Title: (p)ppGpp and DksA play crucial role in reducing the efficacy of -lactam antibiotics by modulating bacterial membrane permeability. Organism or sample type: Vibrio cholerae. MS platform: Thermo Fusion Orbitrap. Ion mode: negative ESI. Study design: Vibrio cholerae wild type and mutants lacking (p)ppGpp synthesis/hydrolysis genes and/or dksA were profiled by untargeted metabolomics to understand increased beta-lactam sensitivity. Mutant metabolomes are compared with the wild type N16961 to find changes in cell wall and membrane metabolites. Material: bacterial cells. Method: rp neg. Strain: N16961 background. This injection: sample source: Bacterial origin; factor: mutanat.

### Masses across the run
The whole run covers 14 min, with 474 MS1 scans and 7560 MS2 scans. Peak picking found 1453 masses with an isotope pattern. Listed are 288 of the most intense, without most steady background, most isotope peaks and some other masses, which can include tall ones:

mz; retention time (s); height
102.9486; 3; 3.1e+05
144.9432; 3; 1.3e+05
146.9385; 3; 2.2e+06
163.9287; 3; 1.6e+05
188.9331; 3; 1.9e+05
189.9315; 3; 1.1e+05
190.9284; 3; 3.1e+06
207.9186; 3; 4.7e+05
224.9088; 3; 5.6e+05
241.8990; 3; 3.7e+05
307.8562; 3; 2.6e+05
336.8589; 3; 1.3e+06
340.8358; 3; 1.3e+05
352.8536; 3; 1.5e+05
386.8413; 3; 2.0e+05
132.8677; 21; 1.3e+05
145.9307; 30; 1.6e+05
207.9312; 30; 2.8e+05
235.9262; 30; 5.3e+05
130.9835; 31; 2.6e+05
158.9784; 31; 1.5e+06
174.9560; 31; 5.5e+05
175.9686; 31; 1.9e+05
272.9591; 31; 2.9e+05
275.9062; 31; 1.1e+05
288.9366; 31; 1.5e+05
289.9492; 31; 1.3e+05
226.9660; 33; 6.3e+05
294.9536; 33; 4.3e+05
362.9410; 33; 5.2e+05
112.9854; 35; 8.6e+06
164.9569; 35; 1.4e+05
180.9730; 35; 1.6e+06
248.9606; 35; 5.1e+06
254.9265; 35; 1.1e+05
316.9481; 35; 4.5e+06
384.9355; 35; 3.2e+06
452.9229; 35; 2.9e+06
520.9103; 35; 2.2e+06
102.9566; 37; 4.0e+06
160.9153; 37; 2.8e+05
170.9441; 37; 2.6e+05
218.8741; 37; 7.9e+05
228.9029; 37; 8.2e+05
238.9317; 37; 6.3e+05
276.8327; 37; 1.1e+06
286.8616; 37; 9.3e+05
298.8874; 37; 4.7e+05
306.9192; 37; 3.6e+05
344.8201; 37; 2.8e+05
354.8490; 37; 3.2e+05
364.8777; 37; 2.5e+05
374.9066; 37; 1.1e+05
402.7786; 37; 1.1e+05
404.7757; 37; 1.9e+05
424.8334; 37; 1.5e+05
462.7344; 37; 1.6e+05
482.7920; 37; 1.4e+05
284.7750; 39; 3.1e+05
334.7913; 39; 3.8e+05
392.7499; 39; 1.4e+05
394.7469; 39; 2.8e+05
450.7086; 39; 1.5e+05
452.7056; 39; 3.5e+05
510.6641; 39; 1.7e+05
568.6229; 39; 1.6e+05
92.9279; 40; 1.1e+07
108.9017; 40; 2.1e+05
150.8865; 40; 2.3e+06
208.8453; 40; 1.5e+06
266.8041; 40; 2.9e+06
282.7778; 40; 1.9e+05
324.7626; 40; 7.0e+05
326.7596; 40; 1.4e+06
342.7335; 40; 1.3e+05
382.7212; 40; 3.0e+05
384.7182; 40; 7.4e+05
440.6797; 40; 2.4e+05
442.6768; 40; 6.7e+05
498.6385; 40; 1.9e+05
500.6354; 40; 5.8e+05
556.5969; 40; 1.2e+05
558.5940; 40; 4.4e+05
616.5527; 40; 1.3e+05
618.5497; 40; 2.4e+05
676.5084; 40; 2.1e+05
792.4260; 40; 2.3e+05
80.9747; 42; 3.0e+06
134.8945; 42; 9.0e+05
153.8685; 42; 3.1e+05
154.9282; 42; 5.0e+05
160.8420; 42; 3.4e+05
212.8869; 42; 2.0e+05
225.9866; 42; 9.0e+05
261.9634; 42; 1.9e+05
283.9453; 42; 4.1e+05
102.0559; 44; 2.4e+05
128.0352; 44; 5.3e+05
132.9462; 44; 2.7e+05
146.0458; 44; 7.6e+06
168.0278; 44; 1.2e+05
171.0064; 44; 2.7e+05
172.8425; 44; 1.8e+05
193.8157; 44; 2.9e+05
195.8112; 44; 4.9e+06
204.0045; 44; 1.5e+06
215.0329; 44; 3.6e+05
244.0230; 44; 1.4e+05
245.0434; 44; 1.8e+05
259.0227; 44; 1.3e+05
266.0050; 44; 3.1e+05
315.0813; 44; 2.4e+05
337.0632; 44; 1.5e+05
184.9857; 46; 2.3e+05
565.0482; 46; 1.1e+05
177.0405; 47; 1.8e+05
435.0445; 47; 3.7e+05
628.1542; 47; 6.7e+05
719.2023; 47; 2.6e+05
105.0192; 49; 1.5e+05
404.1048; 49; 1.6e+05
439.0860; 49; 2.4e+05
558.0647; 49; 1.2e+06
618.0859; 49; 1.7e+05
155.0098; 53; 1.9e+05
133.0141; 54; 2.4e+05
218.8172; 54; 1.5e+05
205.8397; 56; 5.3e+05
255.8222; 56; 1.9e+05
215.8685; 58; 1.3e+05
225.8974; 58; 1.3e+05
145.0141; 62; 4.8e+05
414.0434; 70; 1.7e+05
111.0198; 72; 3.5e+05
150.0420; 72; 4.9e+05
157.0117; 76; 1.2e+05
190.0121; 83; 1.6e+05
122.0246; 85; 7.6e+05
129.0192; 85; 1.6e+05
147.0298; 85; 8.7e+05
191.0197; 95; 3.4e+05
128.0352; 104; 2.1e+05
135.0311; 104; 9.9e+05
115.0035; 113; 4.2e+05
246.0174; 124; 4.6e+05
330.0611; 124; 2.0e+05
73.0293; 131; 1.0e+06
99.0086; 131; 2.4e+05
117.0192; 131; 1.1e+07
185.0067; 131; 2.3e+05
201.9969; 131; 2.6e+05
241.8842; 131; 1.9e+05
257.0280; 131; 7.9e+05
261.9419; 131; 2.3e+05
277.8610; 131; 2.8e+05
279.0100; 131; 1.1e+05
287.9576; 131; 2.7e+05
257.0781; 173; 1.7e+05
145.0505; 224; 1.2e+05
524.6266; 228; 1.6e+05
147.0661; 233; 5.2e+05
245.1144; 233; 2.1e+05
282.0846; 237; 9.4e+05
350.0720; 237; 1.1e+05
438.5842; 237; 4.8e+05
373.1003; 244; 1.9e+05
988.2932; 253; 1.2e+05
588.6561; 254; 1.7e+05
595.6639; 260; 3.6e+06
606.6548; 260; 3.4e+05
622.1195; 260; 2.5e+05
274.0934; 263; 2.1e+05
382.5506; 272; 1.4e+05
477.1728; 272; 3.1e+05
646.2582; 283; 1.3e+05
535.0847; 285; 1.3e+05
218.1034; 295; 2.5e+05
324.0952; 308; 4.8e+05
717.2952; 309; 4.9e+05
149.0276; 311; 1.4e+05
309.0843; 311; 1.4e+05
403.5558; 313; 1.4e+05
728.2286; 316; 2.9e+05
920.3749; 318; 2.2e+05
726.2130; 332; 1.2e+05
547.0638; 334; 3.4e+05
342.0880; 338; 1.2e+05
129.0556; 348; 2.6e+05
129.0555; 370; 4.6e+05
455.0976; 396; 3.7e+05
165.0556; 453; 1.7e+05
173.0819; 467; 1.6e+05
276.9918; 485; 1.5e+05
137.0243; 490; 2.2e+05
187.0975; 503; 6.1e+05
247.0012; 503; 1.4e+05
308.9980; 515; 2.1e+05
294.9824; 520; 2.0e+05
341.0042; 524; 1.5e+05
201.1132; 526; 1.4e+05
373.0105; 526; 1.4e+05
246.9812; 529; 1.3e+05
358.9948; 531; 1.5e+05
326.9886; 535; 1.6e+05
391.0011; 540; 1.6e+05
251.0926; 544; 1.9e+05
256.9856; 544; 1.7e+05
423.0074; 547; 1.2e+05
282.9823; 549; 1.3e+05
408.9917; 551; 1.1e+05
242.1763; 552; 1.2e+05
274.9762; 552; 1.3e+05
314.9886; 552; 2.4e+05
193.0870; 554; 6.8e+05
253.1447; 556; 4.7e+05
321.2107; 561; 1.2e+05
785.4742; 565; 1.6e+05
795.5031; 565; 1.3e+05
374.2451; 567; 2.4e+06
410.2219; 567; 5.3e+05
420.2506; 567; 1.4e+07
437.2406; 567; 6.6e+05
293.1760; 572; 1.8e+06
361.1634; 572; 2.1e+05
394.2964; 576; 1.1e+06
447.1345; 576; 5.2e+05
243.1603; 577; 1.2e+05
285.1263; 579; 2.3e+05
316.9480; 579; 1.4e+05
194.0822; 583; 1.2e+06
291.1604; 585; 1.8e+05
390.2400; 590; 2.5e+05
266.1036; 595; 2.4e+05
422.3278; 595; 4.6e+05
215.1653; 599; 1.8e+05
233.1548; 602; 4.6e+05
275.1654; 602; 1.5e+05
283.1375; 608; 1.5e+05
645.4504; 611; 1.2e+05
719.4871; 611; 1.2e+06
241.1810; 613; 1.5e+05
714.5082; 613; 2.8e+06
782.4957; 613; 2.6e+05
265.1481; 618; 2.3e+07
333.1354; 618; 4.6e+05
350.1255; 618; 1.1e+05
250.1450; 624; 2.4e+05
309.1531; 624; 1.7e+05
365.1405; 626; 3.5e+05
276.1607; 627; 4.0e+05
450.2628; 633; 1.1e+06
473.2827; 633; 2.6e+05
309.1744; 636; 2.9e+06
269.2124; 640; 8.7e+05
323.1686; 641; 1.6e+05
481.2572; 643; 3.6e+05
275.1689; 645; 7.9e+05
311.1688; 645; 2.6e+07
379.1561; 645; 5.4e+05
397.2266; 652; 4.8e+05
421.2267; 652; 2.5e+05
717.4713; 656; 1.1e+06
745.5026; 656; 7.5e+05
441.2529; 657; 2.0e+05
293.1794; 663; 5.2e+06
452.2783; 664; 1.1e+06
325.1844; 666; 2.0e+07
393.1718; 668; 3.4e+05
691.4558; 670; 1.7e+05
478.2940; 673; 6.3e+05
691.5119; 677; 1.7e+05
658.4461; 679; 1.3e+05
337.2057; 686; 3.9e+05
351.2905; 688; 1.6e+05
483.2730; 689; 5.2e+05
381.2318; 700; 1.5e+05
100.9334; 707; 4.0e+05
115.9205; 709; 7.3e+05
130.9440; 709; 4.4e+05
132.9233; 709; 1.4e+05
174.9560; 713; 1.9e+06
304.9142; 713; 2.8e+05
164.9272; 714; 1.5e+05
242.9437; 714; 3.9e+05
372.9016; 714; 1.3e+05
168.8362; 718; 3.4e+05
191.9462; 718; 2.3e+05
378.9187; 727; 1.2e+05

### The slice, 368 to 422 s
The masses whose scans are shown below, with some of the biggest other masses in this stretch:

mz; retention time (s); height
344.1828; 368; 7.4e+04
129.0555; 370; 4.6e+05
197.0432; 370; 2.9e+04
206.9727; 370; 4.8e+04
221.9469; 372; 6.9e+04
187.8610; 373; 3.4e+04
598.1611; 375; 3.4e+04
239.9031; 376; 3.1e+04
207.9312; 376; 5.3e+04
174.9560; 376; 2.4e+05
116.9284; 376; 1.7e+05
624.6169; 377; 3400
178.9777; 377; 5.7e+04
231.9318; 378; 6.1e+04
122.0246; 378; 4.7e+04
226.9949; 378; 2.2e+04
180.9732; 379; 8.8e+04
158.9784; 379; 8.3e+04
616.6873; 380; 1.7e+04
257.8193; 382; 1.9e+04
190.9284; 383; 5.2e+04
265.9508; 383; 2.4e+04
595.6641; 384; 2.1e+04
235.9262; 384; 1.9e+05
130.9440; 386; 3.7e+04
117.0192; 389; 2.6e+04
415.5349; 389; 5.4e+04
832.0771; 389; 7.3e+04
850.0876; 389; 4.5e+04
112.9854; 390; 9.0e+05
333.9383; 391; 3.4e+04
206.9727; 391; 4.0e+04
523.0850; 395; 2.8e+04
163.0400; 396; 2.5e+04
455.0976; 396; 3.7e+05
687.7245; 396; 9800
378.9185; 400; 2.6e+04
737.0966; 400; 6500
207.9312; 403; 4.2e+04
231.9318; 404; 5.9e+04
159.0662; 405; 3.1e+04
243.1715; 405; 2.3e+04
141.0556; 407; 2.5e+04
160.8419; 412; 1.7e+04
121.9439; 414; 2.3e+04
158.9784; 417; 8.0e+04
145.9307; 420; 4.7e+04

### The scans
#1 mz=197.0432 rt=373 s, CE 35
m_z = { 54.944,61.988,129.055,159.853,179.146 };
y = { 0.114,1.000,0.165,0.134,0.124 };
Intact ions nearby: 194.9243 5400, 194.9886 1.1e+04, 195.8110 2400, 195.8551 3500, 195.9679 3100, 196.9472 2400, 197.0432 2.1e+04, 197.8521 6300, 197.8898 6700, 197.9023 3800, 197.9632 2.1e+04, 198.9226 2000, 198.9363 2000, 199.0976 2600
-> Best ion formula, uncertain: C7H10NaO5-. Another ion of the same compound would help confirm this. Much of the strong signal is not assigned to this ion.

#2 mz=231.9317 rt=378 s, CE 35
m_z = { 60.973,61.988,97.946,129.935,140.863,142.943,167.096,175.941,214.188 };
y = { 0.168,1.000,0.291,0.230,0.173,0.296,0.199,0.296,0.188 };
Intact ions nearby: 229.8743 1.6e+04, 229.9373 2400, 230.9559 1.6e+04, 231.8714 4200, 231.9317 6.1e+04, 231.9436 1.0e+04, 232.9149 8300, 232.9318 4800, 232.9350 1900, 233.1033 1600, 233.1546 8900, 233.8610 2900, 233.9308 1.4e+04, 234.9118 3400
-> Reads as inorganic or metal-containing ion. Confidence 0.80.

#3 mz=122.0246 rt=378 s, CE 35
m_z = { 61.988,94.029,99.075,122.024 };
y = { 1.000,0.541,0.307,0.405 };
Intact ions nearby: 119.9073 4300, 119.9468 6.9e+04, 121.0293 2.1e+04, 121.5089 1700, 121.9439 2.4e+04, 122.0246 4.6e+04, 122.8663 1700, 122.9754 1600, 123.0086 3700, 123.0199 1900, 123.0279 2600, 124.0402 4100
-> Best ion formula, uncertain: C6H4NO2-. A better scan would help confirm this. Much of the strong signal is not assigned to this ion.

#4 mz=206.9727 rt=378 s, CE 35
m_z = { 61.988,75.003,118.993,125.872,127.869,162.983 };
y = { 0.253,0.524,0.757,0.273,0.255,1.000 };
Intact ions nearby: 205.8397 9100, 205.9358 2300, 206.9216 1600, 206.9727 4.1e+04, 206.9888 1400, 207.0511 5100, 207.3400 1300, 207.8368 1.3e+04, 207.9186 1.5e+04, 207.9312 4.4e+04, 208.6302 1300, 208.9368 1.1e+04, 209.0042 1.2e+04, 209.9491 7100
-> Reads as inorganic or metal-containing ion. A better scan would help confirm this. Confidence 0.78.

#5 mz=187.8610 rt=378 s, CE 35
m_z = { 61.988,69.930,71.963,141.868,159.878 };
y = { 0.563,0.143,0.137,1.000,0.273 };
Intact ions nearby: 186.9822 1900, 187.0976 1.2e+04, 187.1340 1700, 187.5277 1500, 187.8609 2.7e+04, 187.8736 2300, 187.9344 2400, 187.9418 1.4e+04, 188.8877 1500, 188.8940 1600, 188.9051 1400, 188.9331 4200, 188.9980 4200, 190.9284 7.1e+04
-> Reads as inorganic or metal-containing ion. Confidence 0.80.

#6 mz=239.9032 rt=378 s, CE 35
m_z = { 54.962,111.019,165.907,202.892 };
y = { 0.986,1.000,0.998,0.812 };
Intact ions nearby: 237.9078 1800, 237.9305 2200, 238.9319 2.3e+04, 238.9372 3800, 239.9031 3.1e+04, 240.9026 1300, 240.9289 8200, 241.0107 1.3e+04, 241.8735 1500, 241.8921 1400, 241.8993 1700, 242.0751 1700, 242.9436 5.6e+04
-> Reads as inorganic or metal-containing ion. Confidence 0.65.

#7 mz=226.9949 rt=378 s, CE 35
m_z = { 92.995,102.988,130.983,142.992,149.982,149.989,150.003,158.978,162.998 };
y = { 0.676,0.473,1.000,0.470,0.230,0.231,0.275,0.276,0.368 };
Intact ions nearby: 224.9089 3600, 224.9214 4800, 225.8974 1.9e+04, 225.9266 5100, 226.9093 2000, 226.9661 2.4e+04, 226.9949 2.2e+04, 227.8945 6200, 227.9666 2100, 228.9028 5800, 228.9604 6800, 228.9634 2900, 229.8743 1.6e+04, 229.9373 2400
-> Best ion formula, uncertain: C5H2F7O2-. The call may need more than this one scan. Much of the strong signal is not assigned to this ion. The spectrum may be mixed.

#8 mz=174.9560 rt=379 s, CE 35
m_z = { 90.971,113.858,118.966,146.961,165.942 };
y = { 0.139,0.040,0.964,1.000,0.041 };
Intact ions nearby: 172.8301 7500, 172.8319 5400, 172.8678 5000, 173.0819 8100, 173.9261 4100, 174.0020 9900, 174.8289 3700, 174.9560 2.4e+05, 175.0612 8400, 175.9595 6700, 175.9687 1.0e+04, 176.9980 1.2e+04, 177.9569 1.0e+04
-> Likely calcium adduct ion: CaC3H3O6-. Confidence 0.89.

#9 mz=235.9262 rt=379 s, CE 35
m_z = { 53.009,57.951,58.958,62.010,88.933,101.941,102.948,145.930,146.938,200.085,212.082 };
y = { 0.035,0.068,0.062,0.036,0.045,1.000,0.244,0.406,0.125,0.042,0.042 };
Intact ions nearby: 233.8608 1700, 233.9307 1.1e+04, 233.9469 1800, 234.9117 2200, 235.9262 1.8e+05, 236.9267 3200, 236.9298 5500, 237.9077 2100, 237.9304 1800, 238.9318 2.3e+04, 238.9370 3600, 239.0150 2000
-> Reads as inorganic or metal-containing ion. Confidence 0.80.

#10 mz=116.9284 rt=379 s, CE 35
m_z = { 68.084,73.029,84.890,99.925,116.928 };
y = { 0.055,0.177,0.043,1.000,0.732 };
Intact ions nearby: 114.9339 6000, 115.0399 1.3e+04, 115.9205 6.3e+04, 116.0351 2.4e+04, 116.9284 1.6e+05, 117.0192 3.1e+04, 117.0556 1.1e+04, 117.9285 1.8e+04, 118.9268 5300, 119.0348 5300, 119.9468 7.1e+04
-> Reads as inorganic or metal-containing ion. Confidence 0.65.

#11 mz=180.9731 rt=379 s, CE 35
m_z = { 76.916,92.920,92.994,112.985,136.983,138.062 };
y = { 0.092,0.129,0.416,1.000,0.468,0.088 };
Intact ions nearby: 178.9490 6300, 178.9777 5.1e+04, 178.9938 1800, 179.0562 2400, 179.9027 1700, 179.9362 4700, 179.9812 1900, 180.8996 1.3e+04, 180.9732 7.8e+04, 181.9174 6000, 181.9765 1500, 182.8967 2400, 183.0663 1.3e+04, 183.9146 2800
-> Likely Trifluoroacetic acid, O=C(O)C(F)(F)F (C2HF3O2, [M-H+HCOONa]-). Another ion of the same compound would help confirm this. Confidence 0.71.
Assigned peaks:
- m/z 112.985 C2F3O2- (CHNaO2 lost)
- m/z 136.983 C2HF3NaO2- (CO2 lost)

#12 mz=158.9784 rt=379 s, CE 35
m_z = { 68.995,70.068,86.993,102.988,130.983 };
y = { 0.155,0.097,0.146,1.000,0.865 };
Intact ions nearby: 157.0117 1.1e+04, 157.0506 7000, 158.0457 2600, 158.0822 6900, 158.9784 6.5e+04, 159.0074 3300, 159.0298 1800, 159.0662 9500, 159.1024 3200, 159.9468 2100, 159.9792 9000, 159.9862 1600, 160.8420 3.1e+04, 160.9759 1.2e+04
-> Likely magnesium adduct ion: MgC3H3O6-. Confidence 0.86.

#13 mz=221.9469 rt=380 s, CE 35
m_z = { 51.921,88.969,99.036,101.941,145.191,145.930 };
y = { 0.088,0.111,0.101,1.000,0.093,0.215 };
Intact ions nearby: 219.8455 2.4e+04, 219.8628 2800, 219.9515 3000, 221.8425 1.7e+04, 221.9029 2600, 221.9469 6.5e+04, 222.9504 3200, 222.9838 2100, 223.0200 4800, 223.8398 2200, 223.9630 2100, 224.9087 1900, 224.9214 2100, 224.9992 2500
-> Reads as inorganic or metal-containing ion. Confidence 0.80.

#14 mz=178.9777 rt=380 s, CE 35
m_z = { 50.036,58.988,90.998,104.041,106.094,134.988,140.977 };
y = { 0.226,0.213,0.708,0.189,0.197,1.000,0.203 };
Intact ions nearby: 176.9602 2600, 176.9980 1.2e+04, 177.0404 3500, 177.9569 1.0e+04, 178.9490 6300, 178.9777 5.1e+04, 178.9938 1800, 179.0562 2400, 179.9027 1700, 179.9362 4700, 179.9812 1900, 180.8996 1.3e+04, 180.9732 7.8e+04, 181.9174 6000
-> Reads as inorganic or metal-containing ion. A better scan would help confirm this. Confidence 0.78.

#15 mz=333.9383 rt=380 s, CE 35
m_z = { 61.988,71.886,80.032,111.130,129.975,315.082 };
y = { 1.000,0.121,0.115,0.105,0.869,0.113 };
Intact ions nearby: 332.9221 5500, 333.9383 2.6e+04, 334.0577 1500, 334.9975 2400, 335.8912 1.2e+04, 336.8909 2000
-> Likely salt cluster ion: C4NO7F6Na2-. A better scan would help confirm this. Confidence 0.95.

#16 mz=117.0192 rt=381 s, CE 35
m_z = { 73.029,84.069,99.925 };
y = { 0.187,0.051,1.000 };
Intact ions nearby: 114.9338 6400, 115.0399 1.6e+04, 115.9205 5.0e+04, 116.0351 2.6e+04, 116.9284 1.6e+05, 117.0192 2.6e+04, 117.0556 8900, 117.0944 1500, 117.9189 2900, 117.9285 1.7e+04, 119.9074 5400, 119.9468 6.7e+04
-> Composition C4H5O4-; not identified further. A better scan would help confirm this. The spectrum may be mixed.

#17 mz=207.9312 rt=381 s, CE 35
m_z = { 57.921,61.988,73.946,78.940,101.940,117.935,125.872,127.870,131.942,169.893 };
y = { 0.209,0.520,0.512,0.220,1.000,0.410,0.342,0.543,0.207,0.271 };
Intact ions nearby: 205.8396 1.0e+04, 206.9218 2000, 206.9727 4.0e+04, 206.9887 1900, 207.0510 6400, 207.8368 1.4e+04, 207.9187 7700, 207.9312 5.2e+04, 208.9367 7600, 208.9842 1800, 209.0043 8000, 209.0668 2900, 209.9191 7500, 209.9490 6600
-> Reads as inorganic or metal-containing ion. Confidence 0.80.

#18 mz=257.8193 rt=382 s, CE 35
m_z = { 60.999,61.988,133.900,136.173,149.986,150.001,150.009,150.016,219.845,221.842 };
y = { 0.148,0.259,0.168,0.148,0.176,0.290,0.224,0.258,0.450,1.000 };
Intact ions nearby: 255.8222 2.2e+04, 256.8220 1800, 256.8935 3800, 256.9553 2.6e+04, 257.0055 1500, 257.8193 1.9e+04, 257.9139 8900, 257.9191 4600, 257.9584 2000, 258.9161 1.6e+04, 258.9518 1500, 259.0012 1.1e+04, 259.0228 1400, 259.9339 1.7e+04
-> Reads as inorganic or metal-containing ion. Confidence 0.80.

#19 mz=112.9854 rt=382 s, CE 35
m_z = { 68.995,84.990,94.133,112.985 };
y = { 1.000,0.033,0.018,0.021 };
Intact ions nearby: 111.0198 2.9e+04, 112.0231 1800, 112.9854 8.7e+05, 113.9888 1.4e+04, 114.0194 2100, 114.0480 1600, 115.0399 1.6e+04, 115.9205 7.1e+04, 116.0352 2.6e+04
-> Tentatively Trifluoroacetic acid, O=C(O)C(F)(F)F (C2HF3O2, [M-H]-). Confidence 0.65.
Assigned peaks:
- m/z 68.995 CF3- (CO2 lost)
- m/z 112.985 C2F3O2- (precursor)
Ranked candidates for C2HF3O2 [M-H]-:
- 0.65 Trifluoroacetic acid, O=C(O)C(F)(F)F
- 0.35 something else

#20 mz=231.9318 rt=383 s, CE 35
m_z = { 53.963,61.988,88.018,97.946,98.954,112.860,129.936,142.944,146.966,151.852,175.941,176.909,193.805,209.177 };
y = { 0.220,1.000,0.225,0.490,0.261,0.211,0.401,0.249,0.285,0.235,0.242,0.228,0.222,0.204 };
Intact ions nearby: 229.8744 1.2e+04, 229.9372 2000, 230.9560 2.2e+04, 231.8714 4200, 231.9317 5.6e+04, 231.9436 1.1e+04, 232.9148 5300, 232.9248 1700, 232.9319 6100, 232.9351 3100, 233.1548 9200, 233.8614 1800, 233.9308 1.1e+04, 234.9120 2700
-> Reads as inorganic or metal-containing ion. Confidence 0.80.

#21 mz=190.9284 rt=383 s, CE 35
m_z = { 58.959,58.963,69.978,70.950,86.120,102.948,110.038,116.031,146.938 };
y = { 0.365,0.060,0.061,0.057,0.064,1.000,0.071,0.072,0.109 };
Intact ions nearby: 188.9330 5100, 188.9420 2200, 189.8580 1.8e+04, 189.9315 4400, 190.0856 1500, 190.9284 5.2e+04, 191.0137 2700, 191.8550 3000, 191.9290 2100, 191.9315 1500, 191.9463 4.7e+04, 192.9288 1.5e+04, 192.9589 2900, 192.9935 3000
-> Reads as inorganic or metal-containing ion. Confidence 0.80.

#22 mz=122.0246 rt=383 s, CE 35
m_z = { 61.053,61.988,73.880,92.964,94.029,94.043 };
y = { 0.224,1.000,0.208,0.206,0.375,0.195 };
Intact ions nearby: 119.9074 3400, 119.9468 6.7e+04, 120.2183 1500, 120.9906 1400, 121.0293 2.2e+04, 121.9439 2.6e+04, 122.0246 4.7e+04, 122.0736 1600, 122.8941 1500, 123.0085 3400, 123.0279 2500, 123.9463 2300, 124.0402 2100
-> Best ion formula, uncertain: C6H4NO2-. A better scan would help confirm this. Much of the strong signal is not assigned to this ion.

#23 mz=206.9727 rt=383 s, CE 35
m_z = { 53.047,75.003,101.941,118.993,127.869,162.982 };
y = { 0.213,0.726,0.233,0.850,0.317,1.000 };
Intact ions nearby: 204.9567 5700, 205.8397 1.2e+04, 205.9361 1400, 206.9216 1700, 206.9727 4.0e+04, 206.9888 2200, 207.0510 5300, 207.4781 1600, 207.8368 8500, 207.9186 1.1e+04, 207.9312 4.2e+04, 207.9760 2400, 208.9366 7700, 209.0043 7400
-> Reads as inorganic or metal-containing ion. A better scan would help confirm this. Confidence 0.78.

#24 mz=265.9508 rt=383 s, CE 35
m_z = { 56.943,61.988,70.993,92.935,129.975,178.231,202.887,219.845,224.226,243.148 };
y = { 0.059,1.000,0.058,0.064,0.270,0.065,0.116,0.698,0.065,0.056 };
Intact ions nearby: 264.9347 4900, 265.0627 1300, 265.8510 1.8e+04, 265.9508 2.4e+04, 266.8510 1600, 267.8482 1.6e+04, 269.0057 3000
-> Likely salt cluster ion: C3H3NO9Na3-. Confidence 0.97.

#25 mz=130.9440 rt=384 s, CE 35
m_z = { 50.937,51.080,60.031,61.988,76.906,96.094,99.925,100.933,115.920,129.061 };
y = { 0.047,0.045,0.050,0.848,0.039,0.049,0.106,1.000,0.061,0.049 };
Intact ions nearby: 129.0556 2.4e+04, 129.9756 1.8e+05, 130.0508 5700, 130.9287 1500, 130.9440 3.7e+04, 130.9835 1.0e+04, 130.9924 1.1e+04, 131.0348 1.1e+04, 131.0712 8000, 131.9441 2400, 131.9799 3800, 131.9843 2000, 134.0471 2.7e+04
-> Reads as inorganic or metal-containing ion. Confidence 0.80. The spectrum may be mixed.

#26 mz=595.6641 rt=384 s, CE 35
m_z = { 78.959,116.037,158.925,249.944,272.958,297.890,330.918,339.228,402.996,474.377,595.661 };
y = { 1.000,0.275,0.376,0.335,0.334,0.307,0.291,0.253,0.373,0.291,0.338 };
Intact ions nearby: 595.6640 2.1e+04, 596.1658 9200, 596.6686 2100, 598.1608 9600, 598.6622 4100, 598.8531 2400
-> Reads as inorganic or metal-containing ion. Confidence 0.65.

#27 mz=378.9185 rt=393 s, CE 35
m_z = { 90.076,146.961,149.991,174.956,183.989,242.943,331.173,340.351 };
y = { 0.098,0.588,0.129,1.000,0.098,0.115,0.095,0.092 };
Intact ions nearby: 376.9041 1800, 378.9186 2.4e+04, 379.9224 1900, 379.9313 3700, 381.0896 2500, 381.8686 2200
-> Reads as inorganic or metal-containing ion. Confidence 0.80.

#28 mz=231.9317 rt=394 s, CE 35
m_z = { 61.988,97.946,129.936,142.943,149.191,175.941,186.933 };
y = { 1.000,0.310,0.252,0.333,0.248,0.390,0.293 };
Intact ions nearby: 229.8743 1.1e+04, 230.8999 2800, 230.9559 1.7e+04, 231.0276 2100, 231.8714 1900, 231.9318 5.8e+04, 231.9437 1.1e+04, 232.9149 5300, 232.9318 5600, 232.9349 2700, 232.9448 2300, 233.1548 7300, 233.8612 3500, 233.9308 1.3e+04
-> Reads as inorganic or metal-containing ion. Confidence 0.80.

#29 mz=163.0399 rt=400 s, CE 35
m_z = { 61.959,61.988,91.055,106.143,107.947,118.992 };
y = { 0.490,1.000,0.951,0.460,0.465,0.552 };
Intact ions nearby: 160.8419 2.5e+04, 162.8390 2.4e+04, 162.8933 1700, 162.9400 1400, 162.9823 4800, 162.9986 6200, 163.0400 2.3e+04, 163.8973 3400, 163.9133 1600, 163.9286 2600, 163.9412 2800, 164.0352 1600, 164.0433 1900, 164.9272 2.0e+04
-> Composition C9H7O3-; not identified further. Much of the strong signal is not assigned to this ion. The spectrum may be mixed.

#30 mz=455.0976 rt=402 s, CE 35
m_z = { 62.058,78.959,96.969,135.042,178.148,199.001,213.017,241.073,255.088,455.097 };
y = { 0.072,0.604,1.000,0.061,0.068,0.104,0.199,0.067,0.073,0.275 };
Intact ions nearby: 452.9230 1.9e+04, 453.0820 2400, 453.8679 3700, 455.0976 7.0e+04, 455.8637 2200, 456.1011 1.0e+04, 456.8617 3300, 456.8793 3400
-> Neutral formula C17H21N4O9P ([M-H]-); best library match flavin mononucleotide, SMILES Cc1cc2nc3c(O)nc(=O)nc-3n(CC(O)C(O)C(O)COP(=O)(O)O)c2cc1C.
Assigned peaks:
- m/z 78.959 O3P- metaphosphate
- m/z 96.969 H2O4P- dihydrogen phosphate
- m/z 199.001 C4H8O7P- from *C(O)C(O)C(O)COP(=O)(O)O
- m/z 213.017 C5H10O7P- from *CC(O)C(O)C(O)COP(=O)(O)O
- m/z 241.073 C12H9N4O2- from *n1c2nc(=O)nc(O)c-2nc2cc(C)c(C)cc21
- m/z 255.088 C13H11N4O2- from *Cn1c2nc(=O)nc(O)c-2nc2cc(C)c(C)cc21
- m/z 455.097 C17H20N4O9P- (precursor)

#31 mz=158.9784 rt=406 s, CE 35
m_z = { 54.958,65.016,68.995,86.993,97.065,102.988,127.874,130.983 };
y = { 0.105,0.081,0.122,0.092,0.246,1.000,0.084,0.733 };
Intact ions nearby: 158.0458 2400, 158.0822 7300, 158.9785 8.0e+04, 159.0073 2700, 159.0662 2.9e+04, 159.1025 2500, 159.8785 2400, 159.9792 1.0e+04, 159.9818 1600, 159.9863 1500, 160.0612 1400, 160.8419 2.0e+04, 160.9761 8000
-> Precursor loses CO to 130.983.

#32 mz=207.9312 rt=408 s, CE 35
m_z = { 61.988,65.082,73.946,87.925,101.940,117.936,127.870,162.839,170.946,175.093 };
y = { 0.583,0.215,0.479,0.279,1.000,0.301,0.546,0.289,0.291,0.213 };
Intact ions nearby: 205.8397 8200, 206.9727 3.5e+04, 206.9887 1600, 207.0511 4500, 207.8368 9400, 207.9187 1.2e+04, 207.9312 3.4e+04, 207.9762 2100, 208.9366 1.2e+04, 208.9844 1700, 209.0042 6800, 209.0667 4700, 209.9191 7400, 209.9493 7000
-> Reads as inorganic or metal-containing ion. Confidence 0.80.

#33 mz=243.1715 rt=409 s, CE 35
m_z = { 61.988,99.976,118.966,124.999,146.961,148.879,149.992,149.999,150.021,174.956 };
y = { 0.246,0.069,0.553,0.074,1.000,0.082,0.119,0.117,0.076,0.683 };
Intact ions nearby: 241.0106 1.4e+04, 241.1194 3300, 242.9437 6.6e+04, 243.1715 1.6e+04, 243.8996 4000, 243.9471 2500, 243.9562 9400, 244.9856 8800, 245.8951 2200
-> Best ion formula, uncertain: C12H23N2O3-. Much of the strong signal is not assigned to this ion. The spectrum may be mixed.

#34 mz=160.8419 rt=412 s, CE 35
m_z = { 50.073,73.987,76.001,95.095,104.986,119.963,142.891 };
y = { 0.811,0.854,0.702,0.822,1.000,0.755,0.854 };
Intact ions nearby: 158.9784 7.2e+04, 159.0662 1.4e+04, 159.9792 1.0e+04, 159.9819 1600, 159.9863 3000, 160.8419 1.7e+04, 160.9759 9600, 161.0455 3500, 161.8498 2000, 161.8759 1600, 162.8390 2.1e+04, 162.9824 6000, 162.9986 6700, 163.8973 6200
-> Reads as inorganic or metal-containing ion. A better scan would help confirm this. Confidence 0.78.

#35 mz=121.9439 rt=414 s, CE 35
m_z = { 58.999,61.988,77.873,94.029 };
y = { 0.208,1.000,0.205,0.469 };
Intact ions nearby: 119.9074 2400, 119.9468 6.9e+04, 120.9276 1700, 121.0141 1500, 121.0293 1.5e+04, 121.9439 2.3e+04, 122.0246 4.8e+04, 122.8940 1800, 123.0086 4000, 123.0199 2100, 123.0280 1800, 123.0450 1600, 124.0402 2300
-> Reads as inorganic or metal-containing ion. A better scan would help confirm this. Confidence 0.78. The spectrum may be mixed.

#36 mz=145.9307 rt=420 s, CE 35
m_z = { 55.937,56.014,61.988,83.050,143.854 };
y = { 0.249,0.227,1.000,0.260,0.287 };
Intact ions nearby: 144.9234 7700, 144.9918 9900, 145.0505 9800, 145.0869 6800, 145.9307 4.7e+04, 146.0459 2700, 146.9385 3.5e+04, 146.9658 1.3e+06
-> Not annotated.

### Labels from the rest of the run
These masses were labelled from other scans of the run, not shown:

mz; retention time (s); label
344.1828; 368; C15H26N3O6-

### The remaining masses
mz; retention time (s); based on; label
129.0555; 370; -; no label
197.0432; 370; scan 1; tentatively C7H10NaO5- (the spectrum may be mixed)
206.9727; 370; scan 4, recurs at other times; probably an inorganic or metal-containing ion (perhaps background, or a peak's tail)
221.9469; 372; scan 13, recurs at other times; probably an inorganic or metal-containing ion (perhaps background, or a peak's tail)
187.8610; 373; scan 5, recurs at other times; probably an inorganic or metal-containing ion (perhaps background, or a peak's tail)
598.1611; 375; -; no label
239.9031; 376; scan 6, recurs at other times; probably an inorganic or metal-containing ion (perhaps background, or a peak's tail)
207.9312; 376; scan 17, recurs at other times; probably an inorganic or metal-containing ion (perhaps background, or a peak's tail)
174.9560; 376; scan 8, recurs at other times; probably a calcium adduct ion (perhaps background, or a peak's tail)
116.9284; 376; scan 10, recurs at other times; probably an inorganic or metal-containing ion (perhaps background, or a peak's tail)
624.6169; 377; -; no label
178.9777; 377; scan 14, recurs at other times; probably an inorganic or metal-containing ion (perhaps background, or a peak's tail)
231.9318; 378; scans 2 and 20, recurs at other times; probably an inorganic or metal-containing ion (perhaps background, or a peak's tail)
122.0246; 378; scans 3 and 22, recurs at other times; tentatively C6H4NO2- (the spectrum may be mixed) (perhaps background, or a peak's tail)
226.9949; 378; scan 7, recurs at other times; tentatively C5H2F7O2- (the spectrum may be mixed) (perhaps background, or a peak's tail)
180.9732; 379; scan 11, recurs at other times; likely Trifluoroacetic acid, C2HF3O2 [M-H+HCOONa]-, usually a lab contaminant (perhaps background, or a peak's tail)
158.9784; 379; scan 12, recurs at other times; probably a magnesium adduct ion (perhaps background, or a peak's tail)
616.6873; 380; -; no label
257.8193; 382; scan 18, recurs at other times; probably an inorganic or metal-containing ion (perhaps background, or a peak's tail)
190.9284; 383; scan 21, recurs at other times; probably an inorganic or metal-containing ion (perhaps background, or a peak's tail)
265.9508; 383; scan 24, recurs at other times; probably a salt cluster ion (perhaps background, or a peak's tail)
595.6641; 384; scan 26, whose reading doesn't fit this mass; no label
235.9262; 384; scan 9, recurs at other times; probably an inorganic or metal-containing ion (perhaps background, or a peak's tail)
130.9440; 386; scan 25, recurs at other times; probably an inorganic or metal-containing ion (perhaps background, or a peak's tail)
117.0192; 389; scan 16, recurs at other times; probably C4H5O4- (the spectrum may be mixed) (perhaps background, or a peak's tail)
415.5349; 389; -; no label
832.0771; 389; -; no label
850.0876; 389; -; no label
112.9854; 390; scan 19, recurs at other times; tentatively Trifluoroacetic acid, C2HF3O2 [M-H]-, usually a lab contaminant (perhaps background, or a peak's tail)
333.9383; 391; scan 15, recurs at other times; probably a salt cluster ion (perhaps background, or a peak's tail)
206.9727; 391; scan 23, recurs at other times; probably an inorganic or metal-containing ion (perhaps background, or a peak's tail)
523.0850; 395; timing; probably [M-H+HCOONa]- of the molecule that gives 455.0976 (putatively flavin mononucleotide)
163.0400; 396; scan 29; probably C9H7O3- (the spectrum may be mixed)
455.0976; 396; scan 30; putatively flavin mononucleotide, C17H21N4O9P [M-H]-
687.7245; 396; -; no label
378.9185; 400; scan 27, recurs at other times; probably an inorganic or metal-containing ion (perhaps background, or a peak's tail)
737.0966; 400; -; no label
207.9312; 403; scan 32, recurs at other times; probably an inorganic or metal-containing ion (perhaps background, or a peak's tail)
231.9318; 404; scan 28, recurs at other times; probably an inorganic or metal-containing ion (perhaps background, or a peak's tail)
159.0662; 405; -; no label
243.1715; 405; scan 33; tentatively C12H23N2O3- (the spectrum may be mixed)
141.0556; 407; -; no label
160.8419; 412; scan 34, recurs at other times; probably an inorganic or metal-containing ion (perhaps background, or a peak's tail)
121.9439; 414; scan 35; probably an inorganic or metal-containing ion
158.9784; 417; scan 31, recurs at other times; no label (perhaps background, or a peak's tail)
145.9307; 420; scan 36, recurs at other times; no label (perhaps background, or a peak's tail)

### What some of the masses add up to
- At 396 s, 2 masses probably come from one molecule, putatively flavin mononucleotide (C17H21N4O9P): 455.0976 [M-H]- and 523.0850 [M-H+HCOONa]-.